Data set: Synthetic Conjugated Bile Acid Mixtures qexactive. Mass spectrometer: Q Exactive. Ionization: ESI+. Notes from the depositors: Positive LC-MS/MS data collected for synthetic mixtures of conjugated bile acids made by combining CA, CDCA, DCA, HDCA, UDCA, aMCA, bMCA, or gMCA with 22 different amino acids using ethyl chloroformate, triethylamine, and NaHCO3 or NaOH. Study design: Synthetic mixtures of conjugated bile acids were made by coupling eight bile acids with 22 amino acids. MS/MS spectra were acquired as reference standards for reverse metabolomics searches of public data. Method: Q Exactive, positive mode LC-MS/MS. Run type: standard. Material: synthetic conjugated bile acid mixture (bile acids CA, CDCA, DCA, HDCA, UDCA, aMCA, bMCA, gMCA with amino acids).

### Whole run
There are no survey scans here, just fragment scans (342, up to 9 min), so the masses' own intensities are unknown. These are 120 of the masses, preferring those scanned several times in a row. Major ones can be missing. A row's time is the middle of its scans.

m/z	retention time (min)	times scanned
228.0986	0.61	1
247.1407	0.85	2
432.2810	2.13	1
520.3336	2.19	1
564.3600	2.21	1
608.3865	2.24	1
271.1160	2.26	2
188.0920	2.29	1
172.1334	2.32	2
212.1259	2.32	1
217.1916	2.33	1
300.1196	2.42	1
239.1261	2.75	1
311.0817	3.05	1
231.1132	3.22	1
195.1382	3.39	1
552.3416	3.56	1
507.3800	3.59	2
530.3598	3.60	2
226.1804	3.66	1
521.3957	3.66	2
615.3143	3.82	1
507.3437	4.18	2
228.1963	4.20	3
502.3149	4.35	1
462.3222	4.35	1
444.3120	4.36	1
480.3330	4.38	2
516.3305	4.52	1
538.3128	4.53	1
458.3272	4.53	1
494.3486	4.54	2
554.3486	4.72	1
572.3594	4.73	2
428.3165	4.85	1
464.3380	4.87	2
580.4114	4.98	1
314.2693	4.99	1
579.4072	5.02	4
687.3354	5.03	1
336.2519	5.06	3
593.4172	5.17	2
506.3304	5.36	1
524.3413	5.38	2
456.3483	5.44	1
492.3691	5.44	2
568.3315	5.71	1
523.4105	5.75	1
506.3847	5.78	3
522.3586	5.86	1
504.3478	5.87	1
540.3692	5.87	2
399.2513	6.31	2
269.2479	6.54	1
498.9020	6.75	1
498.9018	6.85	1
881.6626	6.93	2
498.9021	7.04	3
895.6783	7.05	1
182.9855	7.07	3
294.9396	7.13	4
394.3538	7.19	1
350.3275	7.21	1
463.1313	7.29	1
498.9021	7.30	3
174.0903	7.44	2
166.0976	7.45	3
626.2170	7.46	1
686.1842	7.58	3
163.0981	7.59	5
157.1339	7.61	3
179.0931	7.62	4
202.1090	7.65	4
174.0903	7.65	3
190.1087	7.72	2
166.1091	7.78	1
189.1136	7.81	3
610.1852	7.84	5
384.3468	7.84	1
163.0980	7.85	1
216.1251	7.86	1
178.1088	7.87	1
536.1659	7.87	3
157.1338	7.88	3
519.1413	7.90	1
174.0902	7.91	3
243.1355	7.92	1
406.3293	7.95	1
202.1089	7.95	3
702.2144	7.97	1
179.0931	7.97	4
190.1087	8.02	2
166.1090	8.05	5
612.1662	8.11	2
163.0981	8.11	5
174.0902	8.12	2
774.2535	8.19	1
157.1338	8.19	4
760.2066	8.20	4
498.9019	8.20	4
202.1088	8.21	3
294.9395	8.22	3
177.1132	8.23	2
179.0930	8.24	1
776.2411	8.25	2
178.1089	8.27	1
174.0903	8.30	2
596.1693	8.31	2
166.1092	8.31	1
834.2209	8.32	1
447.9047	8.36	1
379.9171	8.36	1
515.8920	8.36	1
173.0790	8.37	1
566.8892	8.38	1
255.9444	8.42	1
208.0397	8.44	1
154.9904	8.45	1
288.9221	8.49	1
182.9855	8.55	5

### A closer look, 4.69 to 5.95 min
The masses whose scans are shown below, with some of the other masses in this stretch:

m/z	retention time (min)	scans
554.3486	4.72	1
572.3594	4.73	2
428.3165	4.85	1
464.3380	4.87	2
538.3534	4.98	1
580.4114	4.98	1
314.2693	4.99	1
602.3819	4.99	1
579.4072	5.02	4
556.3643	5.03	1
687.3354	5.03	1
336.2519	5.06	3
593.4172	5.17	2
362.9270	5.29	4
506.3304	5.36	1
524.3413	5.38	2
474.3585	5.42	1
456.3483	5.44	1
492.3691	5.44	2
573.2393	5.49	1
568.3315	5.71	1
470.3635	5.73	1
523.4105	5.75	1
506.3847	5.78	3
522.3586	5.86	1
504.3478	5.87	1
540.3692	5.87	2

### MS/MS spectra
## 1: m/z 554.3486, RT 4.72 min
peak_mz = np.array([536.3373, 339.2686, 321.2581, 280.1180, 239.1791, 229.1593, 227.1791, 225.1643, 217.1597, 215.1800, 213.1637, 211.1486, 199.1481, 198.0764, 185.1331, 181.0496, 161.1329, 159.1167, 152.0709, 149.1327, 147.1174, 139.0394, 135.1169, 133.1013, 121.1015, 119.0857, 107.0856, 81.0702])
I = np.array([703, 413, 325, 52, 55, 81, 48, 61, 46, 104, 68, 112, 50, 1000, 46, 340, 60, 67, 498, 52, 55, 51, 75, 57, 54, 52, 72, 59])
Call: Ion formula C33H48NO6+; adduct and structure open. Likely class: Steroids and steroid derivatives.
Assigned peaks: 81.0702 C6H9+; 107.0856 C8H11+; 119.0857 C9H11+; 121.1015 C9H13+; 133.1013 C10H13+; 135.1169 C10H15+; 139.0394 C7H7O3+; 147.1174 C11H15+; 149.1327 C11H17+; 152.0709 C8H10NO2+; 159.1167 C12H15+; 161.1329 C12H17+; 181.0496 C9H9O4+; 185.1331 C14H17+; 198.0764 C9H12NO4+; 199.1481 C15H19+; 211.1486 C16H19+; 213.1637 C16H21+; 215.1800 C16H23+; 217.1597 C15H21O+; 225.1643 C17H21+; 227.1791 C17H23+; 229.1593 C16H21O+; 239.1791 C18H23+; 280.1180 C14H18NO5+; 321.2581 C24H33+; 339.2686 C24H35O+; 536.3373 C33H46NO5+ loss of H2O

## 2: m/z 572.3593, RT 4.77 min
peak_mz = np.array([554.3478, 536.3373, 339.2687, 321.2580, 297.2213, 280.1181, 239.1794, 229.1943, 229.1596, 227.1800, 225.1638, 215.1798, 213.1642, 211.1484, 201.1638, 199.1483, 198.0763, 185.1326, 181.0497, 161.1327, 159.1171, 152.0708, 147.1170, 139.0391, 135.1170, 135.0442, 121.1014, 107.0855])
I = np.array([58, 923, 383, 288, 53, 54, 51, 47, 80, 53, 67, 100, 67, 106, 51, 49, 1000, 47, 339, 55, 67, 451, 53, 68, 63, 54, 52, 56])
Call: [M+H]+ of C33H49NO7: Ldopa-udca, CC(CCC(=O)NC(Cc1ccc(O)c(O)c1)C(=O)O)C1CCC2C3C(O)CC4CC(O)CCC4(C)C3CCC12C, or an isomer much like it. Likely class: Steroids and steroid derivatives.
Assigned peaks: 107.0855 C8H11+; 121.1014 C9H13+; 135.0442 C8H7O2+; 135.1170 C10H15+; 139.0391 C7H7O3+; 147.1170 C11H15+; 152.0708 C8H10NO2+; 159.1171 C12H15+; 161.1327 C12H17+; 181.0497 C9H9O4+; 185.1326 C14H17+; 198.0763 C9H12NO4+; 199.1483 C15H19+; 201.1638 C15H21+; 211.1484 C16H19+; 213.1642 C16H21+; 215.1798 C16H23+; 225.1638 C17H21+; 227.1800 C17H23+; 229.1596 C16H21O+; 239.1794 C18H23+; 280.1181 C14H18NO5+; 297.2213 C21H29O+; 321.2580 C24H33+; 339.2687 C24H35O+; 536.3373 C33H46NO5+ loss of 2 H2O; 554.3478 C33H48NO6+ loss of H2O

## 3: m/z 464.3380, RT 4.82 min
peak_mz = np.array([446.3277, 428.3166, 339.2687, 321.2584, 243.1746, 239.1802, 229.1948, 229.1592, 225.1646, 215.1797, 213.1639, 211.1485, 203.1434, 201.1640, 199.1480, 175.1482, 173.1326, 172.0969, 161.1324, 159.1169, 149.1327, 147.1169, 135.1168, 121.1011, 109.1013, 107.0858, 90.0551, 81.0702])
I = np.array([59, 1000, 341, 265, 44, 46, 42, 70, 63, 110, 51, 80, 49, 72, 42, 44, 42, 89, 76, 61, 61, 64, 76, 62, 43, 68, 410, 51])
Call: [M+H]+, C27H45NO5, CC(NC(=O)CCC(C)C1CCC2C3CCC4CC(O)CCC4(C)C3CC(O)C12C)C(=O)O, Ala-DCA [level 2] The isomer Ala-HDCA (CC(NC(=O)CCC(C)C1CCC2C3CC(O)C4CC(O)CCC4(C)C3CCC12C)C(=O)O) fits about as well.
Assigned peaks: 81.0702 C6H9+; 90.0551 C3H8NO2+; 107.0858 C8H11+; 109.1013 C8H13+; 121.1011 C9H13+; 135.1168 C10H15+; 147.1169 C11H15+; 149.1327 C11H17+; 159.1169 C12H15+; 161.1324 C12H17+; 172.0969 C8H14NO3+; 173.1326 C13H17+; 175.1482 C13H19+; 199.1480 C15H19+; 201.1640 C15H21+; 203.1434 C14H19O+; 211.1485 C16H19+; 213.1639 C16H21+; 215.1797 C16H23+; 225.1646 C17H21+; 229.1592 C16H21O+; 229.1948 C17H25+; 239.1802 C18H23+; 243.1746 C17H23O+; 321.2584 C24H33+; 339.2687 C24H35O+; 428.3166 C27H42NO3+ loss of 2 H2O; 446.3277 C27H44NO4+ loss of H2O

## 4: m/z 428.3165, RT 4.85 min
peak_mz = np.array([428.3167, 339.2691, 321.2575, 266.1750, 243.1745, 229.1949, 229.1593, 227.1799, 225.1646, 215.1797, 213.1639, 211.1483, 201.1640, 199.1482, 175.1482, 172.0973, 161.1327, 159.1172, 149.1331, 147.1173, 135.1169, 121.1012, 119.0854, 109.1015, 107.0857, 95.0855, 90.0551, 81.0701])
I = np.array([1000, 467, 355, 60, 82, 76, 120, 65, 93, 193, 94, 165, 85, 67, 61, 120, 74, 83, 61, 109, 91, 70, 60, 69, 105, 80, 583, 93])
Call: Elutes with scan 3, and together they fit one molecule, C27H45NO5, as [M+H]+ there and [M+H-2H2O]+ here. That would make the ion C27H42NO3+.
Assigned peaks: 81.0701 C6H9+; 90.0551 C3H8NO2+; 95.0855 C7H11+; 107.0857 C8H11+; 109.1015 C8H13+; 119.0854 C9H11+; 121.1012 C9H13+; 135.1169 C10H15+; 147.1173 C11H15+; 149.1331 C11H17+; 159.1172 C12H15+; 161.1327 C12H17+; 172.0973 C8H14NO3+; 175.1482 C13H19+; 199.1482 C15H19+; 201.1640 C15H21+; 211.1483 C16H19+; 213.1639 C16H21+; 215.1797 C16H23+; 225.1646 C17H21+; 227.1799 C17H23+; 229.1593 C16H21O+; 229.1949 C17H25+; 243.1745 C17H23O+; 266.1750 C15H24NO3+; 321.2575 C24H33+; 339.2691 C24H35O+ loss of C3H7NO2; 428.3167 C27H42NO3+ (precursor)

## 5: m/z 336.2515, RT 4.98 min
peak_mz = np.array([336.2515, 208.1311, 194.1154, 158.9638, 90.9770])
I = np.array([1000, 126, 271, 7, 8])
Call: Ion formula C18H35NNaO3+; adduct and structure open. This scan alone may not settle the call.
Candidates for C18H35NO3 [M+Na]+, with the chance of each: 9-(nonanoylamino)nonanoic Acid, CCCCCCCCC(=O)NCCCCCCCCC(=O)O: 0.05; N-palmitoylglycine, CCCCCCCCCCCCCCCC(=O)NCC(=O)O: 0.03; GABA-C14:0, CCCCCCCCCCCCCC(=O)NCCCC(=O)O: 0.03; other: 0.89
Assigned peaks: 194.1154 C9H17NNaO2+; 208.1311 C10H19NNaO2+; 336.2515 C18H35NNaO3+ (precursor)

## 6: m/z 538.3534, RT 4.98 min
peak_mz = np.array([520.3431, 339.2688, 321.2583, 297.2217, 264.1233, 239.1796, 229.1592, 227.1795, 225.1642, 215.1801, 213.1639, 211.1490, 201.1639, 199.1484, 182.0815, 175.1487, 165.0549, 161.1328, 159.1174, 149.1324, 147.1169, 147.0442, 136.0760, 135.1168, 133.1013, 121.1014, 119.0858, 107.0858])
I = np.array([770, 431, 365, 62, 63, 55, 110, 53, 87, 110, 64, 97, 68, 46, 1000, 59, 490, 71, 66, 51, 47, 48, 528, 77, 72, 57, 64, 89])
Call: Ion formula C33H48NO5+; adduct and structure open. Likely class: Steroids and steroid derivatives.
Assigned peaks: 107.0858 C8H11+; 119.0858 C9H11+; 121.1014 C9H13+; 133.1013 C10H13+; 135.1168 C10H15+; 136.0760 C8H10NO+; 147.0442 C9H7O2+; 147.1169 C11H15+; 149.1324 C11H17+; 159.1174 C12H15+; 161.1328 C12H17+; 165.0549 C9H9O3+; 175.1487 C13H19+; 182.0815 C9H12NO3+; 199.1484 C15H19+; 201.1639 C15H21+; 211.1490 C16H19+; 213.1639 C16H21+; 215.1801 C16H23+; 225.1642 C17H21+; 227.1795 C17H23+; 229.1592 C16H21O+; 239.1796 C18H23+; 264.1233 C14H18NO4+; 297.2217 C21H29O+; 321.2583 C24H33+; 339.2688 C24H35O+; 520.3431 C33H46NO4+ loss of H2O

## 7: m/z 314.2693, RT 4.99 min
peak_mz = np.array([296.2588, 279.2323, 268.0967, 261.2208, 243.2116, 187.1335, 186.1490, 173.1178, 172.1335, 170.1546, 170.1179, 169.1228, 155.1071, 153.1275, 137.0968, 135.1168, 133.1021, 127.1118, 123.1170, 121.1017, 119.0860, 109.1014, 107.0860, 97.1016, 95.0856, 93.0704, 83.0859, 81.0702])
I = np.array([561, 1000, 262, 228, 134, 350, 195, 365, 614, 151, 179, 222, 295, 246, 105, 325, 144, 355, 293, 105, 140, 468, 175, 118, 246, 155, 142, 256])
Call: Ion formula C18H36NO3+; adduct and structure open. Likely class: Fatty Acyls.
Assigned peaks: 81.0702 C6H9+; 83.0859 C6H11+; 93.0704 C7H9+; 95.0856 C7H11+; 97.1016 C7H13+; 107.0860 C8H11+; 109.1014 C8H13+; 119.0860 C9H11+; 121.1017 C9H13+; 123.1170 C9H15+; 127.1118 C8H15O+; 133.1021 C10H13+; 135.1168 C10H15+; 137.0968 C9H13O+; 153.1275 C10H17O+; 155.1071 C9H15O2+; 169.1228 C10H17O2+; 170.1179 C9H16NO2+; 170.1546 C10H20NO+; 172.1335 C9H18NO2+; 173.1178 C9H17O3+; 186.1490 C10H20NO2+; 187.1335 C10H19O3+; 243.2116 C18H27+; 261.2208 C18H29O+ loss of 2 H2O + NH3; 279.2323 C18H31O2+ loss of H2O + NH3; 296.2588 C18H34NO2+ loss of H2O

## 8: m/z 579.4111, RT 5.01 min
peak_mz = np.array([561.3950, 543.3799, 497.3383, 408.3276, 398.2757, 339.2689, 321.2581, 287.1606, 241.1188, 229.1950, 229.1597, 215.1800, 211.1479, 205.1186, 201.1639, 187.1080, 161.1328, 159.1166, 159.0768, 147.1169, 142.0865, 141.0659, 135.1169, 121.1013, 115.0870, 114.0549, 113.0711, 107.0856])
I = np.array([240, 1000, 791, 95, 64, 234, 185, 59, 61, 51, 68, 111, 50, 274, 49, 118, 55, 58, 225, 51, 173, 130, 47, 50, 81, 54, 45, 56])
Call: Small ions: 161.1328 C12H17+, 159.1166 C12H15+, 159.0768 C6H11N2O3+, 147.1169 C11H15+, 142.0865 C7H12NO2+, 141.0659 C6H9N2O2+, 115.0870 C5H11N2O+, 114.0549 C5H8NO2+, 107.0856 C8H11+.

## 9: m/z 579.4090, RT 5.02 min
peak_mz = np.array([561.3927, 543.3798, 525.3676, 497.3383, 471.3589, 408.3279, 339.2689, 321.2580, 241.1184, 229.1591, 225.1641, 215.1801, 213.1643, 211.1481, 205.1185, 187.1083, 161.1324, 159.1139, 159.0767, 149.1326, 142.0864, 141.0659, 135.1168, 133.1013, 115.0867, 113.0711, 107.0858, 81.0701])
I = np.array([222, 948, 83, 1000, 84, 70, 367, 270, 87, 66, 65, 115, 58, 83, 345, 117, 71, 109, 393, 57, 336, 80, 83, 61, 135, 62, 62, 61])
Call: Small ions: 161.1324 C12H17+, 159.0767 C6H11N2O3+, 149.1326 C11H17+, 142.0864 C7H12NO2+, 141.0659 C6H9N2O2+, 135.1168 C10H15+, 133.1013 C10H13+, 115.0867 C5H11N2O+, 113.0711 C5H9N2O+, 107.0858 C8H11+, 81.0701 C6H9+.

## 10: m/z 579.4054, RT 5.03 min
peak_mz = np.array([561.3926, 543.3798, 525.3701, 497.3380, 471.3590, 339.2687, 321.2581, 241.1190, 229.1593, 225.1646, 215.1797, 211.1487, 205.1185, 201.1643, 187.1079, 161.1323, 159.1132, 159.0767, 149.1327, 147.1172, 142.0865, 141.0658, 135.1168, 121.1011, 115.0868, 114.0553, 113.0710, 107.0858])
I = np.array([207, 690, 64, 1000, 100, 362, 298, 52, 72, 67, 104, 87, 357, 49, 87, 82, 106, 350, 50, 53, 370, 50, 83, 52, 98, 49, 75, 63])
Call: Small ions: 161.1323 C12H17+, 159.1132 C7H15N2O2+, 159.0767 C6H11N2O3+, 149.1327 C11H17+, 147.1172 C11H15+, 142.0865 C7H12NO2+, 135.1168 C10H15+, 121.1011 C9H13+, 115.0868 C5H11N2O+, 113.0710 C5H9N2O+, 107.0858 C8H11+.

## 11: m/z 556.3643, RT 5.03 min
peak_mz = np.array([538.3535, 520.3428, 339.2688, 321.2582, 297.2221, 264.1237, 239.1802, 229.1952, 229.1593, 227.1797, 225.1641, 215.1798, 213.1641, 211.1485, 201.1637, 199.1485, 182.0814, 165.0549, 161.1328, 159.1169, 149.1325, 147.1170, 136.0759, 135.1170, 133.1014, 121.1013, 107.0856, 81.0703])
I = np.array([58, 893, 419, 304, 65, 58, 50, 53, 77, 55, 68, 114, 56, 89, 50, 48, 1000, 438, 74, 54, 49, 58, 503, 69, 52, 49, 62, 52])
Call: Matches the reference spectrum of Tyr-DCA. Formula C33H49NO6, ion [M+H]+, structure C(c1ccc(O)cc1)C(NC(=O)CCC(C)C1CCC2C3CCC4CC(O)CCC4(C)C3CC(O)C12C)C(=O)O. Ambiguous: Tyr-CDCA (CC(CCC(=O)NC(Cc1ccc(O)cc1)C(=O)O)C1CCC2C3C(O)CC4CC(O)CCC4(C)C3CCC12C) fits too.
Assigned peaks: 81.0703 C6H9+; 107.0856 C8H11+; 121.1013 C9H13+; 133.1014 C10H13+; 135.1170 C10H15+; 136.0759 C8H10NO+; 147.1170 C11H15+; 149.1325 C11H17+; 159.1169 C12H15+; 161.1328 C12H17+; 165.0549 C9H9O3+; 182.0814 C9H12NO3+; 199.1485 C15H19+; 201.1637 C15H21+; 211.1485 C16H19+; 213.1641 C16H21+; 215.1798 C16H23+; 225.1641 C17H21+; 227.1797 C17H23+; 229.1593 C16H21O+; 229.1952 C17H25+; 239.1802 C18H23+; 264.1237 C14H18NO4+; 297.2221 C21H29O+; 321.2582 C24H33+; 339.2688 C24H35O+; 520.3428 C33H46NO4+ loss of 2 H2O; 538.3535 C33H48NO5+ loss of H2O

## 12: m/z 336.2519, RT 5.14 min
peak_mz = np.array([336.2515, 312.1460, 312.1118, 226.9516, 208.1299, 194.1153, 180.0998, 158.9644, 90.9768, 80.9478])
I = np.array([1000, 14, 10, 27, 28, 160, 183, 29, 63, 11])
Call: Ion formula C18H35NNaO3+; adduct and structure open. This scan alone may not settle the call.
Candidates for C18H35NO3 [M+Na]+, with the chance of each: 9-(nonanoylamino)nonanoic Acid, CCCCCCCCC(=O)NCCCCCCCCC(=O)O: 0.05; N-palmitoylglycine, CCCCCCCCCCCCCCCC(=O)NCC(=O)O: 0.03; GABA-C14:0, CCCCCCCCCCCCCC(=O)NCCCC(=O)O: 0.03; other: 0.89
Assigned peaks: 180.0998 C8H15NNaO2+; 194.1153 C9H17NNaO2+; 336.2515 C18H35NNaO3+ (precursor)

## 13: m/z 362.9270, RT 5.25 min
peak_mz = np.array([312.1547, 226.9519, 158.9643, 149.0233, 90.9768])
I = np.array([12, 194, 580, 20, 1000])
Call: Reads as salt cluster ion.

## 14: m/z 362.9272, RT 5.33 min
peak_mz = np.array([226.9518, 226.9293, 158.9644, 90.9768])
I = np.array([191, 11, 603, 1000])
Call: Reads as salt cluster ion.

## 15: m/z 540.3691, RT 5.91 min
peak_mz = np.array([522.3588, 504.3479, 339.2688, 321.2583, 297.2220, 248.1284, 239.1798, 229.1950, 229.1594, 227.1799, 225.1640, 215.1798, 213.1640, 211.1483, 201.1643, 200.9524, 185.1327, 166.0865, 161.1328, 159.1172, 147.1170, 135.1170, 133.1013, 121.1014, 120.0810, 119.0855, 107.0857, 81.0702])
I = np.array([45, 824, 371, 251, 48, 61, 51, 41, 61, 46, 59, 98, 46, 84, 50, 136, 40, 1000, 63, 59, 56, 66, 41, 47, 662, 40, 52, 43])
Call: C33H49NO5, seen as [M+H]+. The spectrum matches Phe-DCA, CC(CCC(=O)NC(Cc1ccccc1)C(=O)O)C1CCC2C3CCC4CC(O)CCC4(C)C3CC(O)C12C (MSI level 2). The spectrum does not separate it from Phe-HDCA (CC(CCC(=O)NC(Cc1ccccc1)C(=O)O)C1CCC2C3CC(O)C4CC(O)CCC4(C)C3CCC12C).
Assigned peaks: 81.0702 C6H9+; 107.0857 C8H11+; 119.0855 C9H11+; 120.0810 C8H10N+; 121.1014 C9H13+; 133.1013 C10H13+; 135.1170 C10H15+; 147.1170 C11H15+; 159.1172 C12H15+; 161.1328 C12H17+; 166.0865 C9H12NO2+; 185.1327 C14H17+; 201.1643 C15H21+; 211.1483 C16H19+; 213.1640 C16H21+; 215.1798 C16H23+; 225.1640 C17H21+; 227.1799 C17H23+; 229.1594 C16H21O+; 229.1950 C17H25+; 239.1798 C18H23+; 248.1284 C14H18NO3+; 297.2220 C21H29O+; 321.2583 C24H33+; 339.2688 C24H35O+; 504.3479 C33H46NO3+ loss of 2 H2O; 522.3588 C33H48NO4+ loss of H2O

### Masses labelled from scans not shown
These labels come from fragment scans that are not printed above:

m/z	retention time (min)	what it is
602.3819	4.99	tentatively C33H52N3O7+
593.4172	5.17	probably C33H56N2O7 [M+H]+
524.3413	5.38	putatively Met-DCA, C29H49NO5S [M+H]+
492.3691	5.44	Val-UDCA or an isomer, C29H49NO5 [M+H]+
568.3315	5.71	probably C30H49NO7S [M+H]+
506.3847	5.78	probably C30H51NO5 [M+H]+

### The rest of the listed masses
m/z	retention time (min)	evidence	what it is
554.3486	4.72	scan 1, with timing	probably [M+H-H2O]+ of the molecule that gives 572.3594 (Ldopa-udca or an isomer)
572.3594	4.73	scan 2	Ldopa-udca or an isomer, C33H49NO7 [M+H]+
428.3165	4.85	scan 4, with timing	probably [M+H-2H2O]+ of the molecule that gives 464.3380 (putatively Ala-DCA or an isomer)
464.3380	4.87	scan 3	putatively Ala-DCA or an isomer, C27H45NO5 [M+H]+
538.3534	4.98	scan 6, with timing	probably [M+H-H2O]+ of the molecule that gives 556.3643 (putatively Tyr-DCA or an isomer)
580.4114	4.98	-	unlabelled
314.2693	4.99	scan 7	C18H36NO3+
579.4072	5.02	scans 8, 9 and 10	unlabelled
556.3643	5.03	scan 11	putatively Tyr-DCA or an isomer, C33H49NO6 [M+H]+
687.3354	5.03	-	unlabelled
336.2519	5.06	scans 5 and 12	probably C18H35NNaO3+
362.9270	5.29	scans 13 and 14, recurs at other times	probably a salt cluster ion (perhaps background, or a peak's tail)
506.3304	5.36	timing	probably [M+H-H2O]+ of the molecule that gives 524.3413 (putatively Met-DCA)
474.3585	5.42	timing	probably [M+H-H2O]+ of the molecule that gives 492.3691 (Val-UDCA or an isomer)
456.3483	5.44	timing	probably [M+H-2H2O]+ of the molecule that gives 492.3691 (Val-UDCA or an isomer)
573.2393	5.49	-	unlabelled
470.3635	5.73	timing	probably [M+H-2H2O]+ of the molecule that gives 506.3847 (C30H51NO5)
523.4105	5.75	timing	probably [M+NH4]+ of the molecule that gives 506.3847 (C30H51NO5)
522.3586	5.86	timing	probably [M+H-H2O]+ of the molecule that gives 540.3692 (putatively Phe-DCA or an isomer)
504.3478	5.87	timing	probably [M+H-2H2O]+ of the molecule that gives 540.3692 (putatively Phe-DCA or an isomer)
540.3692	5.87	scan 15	putatively Phe-DCA or an isomer, C33H49NO5 [M+H]+

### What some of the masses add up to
- At 4.73 min, 2 masses probably come from one molecule, Ldopa-udca or an isomer (C33H49NO7): 572.3594 [M+H]+ and 554.3486 [M+H-H2O]+.
- At 4.87 min, 2 masses probably come from one molecule, putatively Ala-DCA or an isomer (C27H45NO5): 464.3380 [M+H]+ and 428.3165 [M+H-2H2O]+.
- At 5.03 min, 2 masses probably come from one molecule, putatively Tyr-DCA or an isomer (C33H49NO6): 556.3643 [M+H]+ and 538.3534 [M+H-H2O]+.
- At 5.38 min, 2 masses probably come from one molecule, putatively Met-DCA (C29H49NO5S): 524.3413 [M+H]+ and 506.3304 [M+H-H2O]+.
- At 5.44 min, 3 masses probably come from one molecule, Val-UDCA or an isomer (C29H49NO5): 492.3691 [M+H]+, 474.3585 [M+H-H2O]+ and 456.3483 [M+H-2H2O]+.
- At 5.78 min, 3 masses probably come from one molecule, C30H51NO5: 506.3847 [M+H]+, 523.4105 [M+NH4]+ and 470.3635 [M+H-2H2O]+.
- At 5.87 min, 3 masses probably come from one molecule, putatively Phe-DCA or an isomer (C33H49NO5): 540.3692 [M+H]+, 522.3586 [M+H-H2O]+ and 504.3478 [M+H-2H2O]+.